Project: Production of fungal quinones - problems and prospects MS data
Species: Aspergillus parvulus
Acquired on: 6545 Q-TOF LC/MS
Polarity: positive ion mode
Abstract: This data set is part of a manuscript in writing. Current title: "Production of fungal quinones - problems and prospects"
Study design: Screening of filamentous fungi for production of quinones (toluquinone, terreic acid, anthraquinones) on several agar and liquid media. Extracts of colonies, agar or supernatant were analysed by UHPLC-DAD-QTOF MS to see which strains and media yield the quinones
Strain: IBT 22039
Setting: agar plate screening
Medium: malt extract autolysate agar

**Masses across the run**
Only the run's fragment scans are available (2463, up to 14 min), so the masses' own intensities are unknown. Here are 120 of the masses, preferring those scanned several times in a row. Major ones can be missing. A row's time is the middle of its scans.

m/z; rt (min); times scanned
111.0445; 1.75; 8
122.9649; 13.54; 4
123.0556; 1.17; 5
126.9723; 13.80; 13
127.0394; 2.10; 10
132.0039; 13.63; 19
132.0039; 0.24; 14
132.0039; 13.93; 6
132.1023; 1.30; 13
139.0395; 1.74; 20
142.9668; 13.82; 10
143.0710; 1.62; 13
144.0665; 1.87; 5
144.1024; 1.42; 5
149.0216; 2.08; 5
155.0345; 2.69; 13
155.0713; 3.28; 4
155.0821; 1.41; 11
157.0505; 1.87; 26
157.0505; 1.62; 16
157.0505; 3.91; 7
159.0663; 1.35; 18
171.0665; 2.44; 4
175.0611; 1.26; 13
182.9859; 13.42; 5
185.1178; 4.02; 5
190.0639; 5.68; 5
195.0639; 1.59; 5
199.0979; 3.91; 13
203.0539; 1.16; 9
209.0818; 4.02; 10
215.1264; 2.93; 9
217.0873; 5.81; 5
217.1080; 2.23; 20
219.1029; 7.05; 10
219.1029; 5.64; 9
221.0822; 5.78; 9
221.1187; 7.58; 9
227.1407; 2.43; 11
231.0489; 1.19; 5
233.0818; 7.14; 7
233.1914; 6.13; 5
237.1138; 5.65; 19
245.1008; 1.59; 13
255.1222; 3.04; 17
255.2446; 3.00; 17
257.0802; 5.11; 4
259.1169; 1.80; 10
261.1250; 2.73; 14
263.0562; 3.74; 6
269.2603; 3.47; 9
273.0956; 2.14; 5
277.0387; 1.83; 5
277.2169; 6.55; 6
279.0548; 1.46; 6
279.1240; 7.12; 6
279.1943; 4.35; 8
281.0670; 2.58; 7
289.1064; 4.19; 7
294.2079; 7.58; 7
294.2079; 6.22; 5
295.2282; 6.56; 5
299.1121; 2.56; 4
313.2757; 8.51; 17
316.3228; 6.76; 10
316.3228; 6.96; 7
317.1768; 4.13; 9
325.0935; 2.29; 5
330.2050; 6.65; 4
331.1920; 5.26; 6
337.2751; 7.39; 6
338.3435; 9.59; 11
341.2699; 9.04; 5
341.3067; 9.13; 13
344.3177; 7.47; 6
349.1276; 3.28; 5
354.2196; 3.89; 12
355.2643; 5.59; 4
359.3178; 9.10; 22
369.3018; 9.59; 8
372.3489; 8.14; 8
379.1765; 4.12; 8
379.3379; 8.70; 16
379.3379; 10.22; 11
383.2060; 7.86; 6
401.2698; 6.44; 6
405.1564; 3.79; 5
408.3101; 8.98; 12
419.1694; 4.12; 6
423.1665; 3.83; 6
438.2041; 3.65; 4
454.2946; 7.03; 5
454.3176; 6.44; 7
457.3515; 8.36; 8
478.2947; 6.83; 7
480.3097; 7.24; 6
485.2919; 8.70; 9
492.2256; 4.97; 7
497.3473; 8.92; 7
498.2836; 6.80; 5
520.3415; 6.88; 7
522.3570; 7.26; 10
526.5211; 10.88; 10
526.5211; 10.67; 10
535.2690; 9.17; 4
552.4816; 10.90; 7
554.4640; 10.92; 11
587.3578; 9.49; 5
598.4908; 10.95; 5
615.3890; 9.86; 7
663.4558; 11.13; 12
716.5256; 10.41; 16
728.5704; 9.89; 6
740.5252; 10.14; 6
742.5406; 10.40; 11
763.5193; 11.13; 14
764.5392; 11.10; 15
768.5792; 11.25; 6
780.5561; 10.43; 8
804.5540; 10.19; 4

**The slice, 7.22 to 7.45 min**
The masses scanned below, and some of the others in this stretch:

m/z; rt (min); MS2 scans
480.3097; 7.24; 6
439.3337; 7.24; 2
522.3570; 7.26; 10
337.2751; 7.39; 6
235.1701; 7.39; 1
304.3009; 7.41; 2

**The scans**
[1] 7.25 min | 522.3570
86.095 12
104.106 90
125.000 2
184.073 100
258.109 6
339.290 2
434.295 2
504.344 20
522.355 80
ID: Lipid: LPC 18:1 (C26H52NO7P, [M+H]+).
Peak assignments:
522.355 = precursor
504.344 = C26H51NO6P+ (H2O lost)
184.073 = C5H15NO4P+
104.106 = C5H14NO+
86.095 = C5H12N+

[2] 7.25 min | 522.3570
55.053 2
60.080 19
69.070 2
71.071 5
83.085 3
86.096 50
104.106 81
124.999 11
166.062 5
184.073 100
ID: Lipid: LPC 18:1 (C26H52NO7P, [M+H]+).
Peak assignments:
184.073 = C5H15NO4P+
166.062 = C5H13NO3P+
124.999 = C2H6O4P+
104.106 = C5H14NO+
86.096 = C5H12N+
60.080 = C3H10N+

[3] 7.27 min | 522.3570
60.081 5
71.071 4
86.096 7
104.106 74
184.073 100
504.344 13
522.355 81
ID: LPC 18:1, C26H52NO7P, [M+H]+; lysophosphatidylcholine by its class-specific fragments.
Peak assignments:
522.355 = precursor
504.344 = C26H51NO6P+ (H2O lost)
184.073 = C5H15NO4P+
104.106 = C5H14NO+
86.096 = C5H12N+
60.081 = C3H10N+

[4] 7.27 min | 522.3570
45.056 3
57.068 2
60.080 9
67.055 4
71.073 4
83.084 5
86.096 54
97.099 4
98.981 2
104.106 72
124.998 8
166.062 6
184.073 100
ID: Level 3: LPC 18:1 | C26H52NO7P | [M+H]+.
Peak assignments:
184.073 = C5H15NO4P+
166.062 = C5H13NO3P+
124.998 = C2H6O4P+
104.106 = C5H14NO+
86.096 = C5H12N+
67.055 = C5H7+
60.080 = C3H10N+

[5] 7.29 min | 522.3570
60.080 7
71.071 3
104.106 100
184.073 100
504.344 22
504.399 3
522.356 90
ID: [M+H]+ of LPC 18:1, C26H52NO7P (rule-based lipid annotation).
Peak assignments:
522.356 = precursor
504.344 = C26H51NO6P+ (H2O lost)
104.106 = C5H14NO+
60.080 = C3H10N+

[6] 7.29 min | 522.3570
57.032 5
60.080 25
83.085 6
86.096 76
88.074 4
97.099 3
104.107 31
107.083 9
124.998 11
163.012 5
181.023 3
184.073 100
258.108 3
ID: Lipid: LPC 18:1 (C26H52NO7P, [M+H]+).
Peak assignments:
104.107 = C5H14NO+
86.096 = C5H12N+
83.085 = C6H11+
60.080 = C3H10N+

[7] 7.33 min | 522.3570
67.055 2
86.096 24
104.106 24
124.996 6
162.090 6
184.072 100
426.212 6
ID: Fragments are those of a lysophosphatidylcholine. Mass fits LPC 18:1, C26H52NO7P, as [M+H]+. Double-bond position and branching are not determined.
Peak assignments:
184.072 = C5H15NO4P+
162.090 = C10H12NO+
104.106 = C5H14NO+
86.096 = C5H12N+

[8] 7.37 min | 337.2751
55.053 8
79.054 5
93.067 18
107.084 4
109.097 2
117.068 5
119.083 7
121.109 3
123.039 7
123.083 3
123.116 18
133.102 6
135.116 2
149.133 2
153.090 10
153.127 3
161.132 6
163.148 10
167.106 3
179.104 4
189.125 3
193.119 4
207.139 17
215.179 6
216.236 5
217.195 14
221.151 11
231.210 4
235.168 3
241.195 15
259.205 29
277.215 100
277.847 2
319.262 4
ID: Ion C21H37O3+, likely [M+H]+ of C21H36O3; structure open. Confidence 0.75.
Peak assignments:
277.215 = C18H29O2+ (C3H8O lost)
161.132 = C12H17+
153.090 = C9H13O2+
123.116 = C9H15+
117.068 = C9H9+
107.084 = C8H11+
79.054 = C6H7+

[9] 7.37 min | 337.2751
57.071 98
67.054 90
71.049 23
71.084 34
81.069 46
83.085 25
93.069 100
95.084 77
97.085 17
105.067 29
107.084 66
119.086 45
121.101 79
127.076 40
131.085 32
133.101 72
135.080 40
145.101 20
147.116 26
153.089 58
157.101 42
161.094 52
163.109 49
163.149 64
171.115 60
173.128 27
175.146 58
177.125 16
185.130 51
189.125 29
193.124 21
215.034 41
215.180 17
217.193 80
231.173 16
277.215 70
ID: Composition C21H37O3+; not identified further. Confidence 0.99.
Peak assignments:
277.215 = C18H29O2+ (C3H8O lost)
217.193 = C16H25+
175.146 = C13H19+
147.116 = C11H15+
145.101 = C11H13+
135.080 = C9H11O+
133.101 = C10H13+
131.085 = C10H11+
121.101 = C9H13+
107.084 = C8H11+
95.084 = C7H11+
93.069 = C7H9+
83.085 = C6H11+
81.069 = C6H9+
71.084 = C5H11+
71.049 = C4H7O+
67.054 = C5H7+
Candidates for C21H36O3 [M+H]+, with the chance of each:
Pregnanetriol, CC(O)C1(O)CCC2C3CCC4CC(O)CCC4(C)C3CCC21C 0.35
none of these 0.65

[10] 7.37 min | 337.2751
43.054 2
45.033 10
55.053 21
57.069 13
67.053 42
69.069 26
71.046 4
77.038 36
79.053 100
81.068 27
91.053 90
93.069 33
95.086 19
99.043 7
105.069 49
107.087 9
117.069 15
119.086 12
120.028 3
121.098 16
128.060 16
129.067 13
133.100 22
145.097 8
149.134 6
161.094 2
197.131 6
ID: Ion C21H37O3+, likely [M+H]+ of C21H36O3; structure open. Confidence 0.86.
Peak assignments:
133.100 = C10H13+
117.069 = C9H9+
105.069 = C8H9+
99.043 = C5H7O2+
95.086 = C7H11+
93.069 = C7H9+
91.053 = C7H7+
79.053 = C6H7+
77.038 = C6H5+
69.069 = C5H9+
67.053 = C5H7+
57.069 = C4H9+
45.033 = C2H5O+

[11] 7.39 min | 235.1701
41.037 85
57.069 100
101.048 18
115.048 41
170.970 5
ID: Ion formula probably C15H23O2+. Much of the strong signal is not assigned to this ion.

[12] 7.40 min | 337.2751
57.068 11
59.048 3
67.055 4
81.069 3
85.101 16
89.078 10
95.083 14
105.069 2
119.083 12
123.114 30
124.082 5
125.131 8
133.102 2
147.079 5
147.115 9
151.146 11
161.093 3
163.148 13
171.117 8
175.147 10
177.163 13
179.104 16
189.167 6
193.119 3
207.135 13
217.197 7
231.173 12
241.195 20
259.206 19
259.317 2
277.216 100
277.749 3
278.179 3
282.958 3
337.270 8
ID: Ion formula probably C21H37O3+.

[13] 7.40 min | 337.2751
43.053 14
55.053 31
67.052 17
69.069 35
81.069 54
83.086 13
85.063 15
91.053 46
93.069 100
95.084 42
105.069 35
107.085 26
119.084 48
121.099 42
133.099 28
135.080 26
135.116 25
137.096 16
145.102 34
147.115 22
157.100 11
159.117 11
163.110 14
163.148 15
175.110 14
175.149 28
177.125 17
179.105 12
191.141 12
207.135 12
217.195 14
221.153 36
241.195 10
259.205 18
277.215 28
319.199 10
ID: Ion C21H37O3+, likely [M+H]+ of C21H36O3; structure open. Confidence 0.85.
Peak assignments:
277.215 = C18H29O2+ (C3H8O lost)
259.205 = C18H27O+
221.153 = C14H21O2+
217.195 = C16H25+
191.141 = C13H19O+
179.105 = C11H15O2+
177.125 = C12H17O+
175.110 = C12H15O+
163.110 = C11H15O+
159.117 = C12H15+
157.100 = C12H13+
147.115 = C11H15+
135.116 = C10H15+
135.080 = C9H11O+
121.099 = C9H13+
119.084 = C9H11+
107.085 = C8H11+
105.069 = C8H9+
95.084 = C7H11+
93.069 = C7H9+
91.053 = C7H7+
85.063 = C5H9O+
83.086 = C6H11+
81.069 = C6H9+
69.069 = C5H9+
43.053 = C3H7+
Candidates for C21H36O3 [M+H]+, with the chance of each:
Pregnanetriol, CC(O)C1(O)CCC2C3CCC4CC(O)CCC4(C)C3CCC21C 0.46
none of these 0.54

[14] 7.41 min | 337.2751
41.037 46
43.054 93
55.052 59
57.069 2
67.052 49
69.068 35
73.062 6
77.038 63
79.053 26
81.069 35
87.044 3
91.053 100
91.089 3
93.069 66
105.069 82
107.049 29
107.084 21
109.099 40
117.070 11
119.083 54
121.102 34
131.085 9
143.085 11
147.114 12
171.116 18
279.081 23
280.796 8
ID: Composition C21H37O3+; not identified further. Confidence 0.98.
Peak assignments:
171.116 = C13H15+
143.085 = C11H11+
131.085 = C10H11+
117.070 = C9H9+
107.049 = C7H7O+
105.069 = C8H9+
93.069 = C7H9+
91.053 = C7H7+
81.069 = C6H9+
79.053 = C6H7+
77.038 = C6H5+
43.054 = C3H7+

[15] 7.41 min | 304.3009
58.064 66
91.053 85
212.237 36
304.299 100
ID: Benzododecinium, CCCCCCCCCCCC[N+](C)(C)Cc1ccccc1 or a close isomer (C21H38N, [M]+). Confidence 0.97. Likely class: Benzene and substituted derivatives.
Peak assignments:
304.299 = precursor
91.053 = C7H7+
58.064 = C3H8N+

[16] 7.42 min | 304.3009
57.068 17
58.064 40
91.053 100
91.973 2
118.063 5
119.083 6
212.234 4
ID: Benzododecinium, CCCCCCCCCCCC[N+](C)(C)Cc1ccccc1 or a close isomer (C21H38N, [M]+). Confidence 0.95.
Peak assignments:
91.053 = C7H7+
58.064 = C3H8N+

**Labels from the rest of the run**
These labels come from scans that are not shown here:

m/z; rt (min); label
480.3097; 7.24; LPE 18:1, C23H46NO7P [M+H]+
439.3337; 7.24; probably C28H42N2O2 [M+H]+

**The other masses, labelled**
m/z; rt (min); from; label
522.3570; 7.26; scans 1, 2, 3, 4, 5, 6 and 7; LPC 18:1, C26H52NO7P [M+H]+
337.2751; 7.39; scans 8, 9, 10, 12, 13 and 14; probably C21H36O3 [M+H]+
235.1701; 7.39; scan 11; tentatively C15H23O2+ (the spectrum may be mixed)
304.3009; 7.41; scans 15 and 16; Benzododecinium or an isomer, C21H38N [M]+, usually a lab contaminant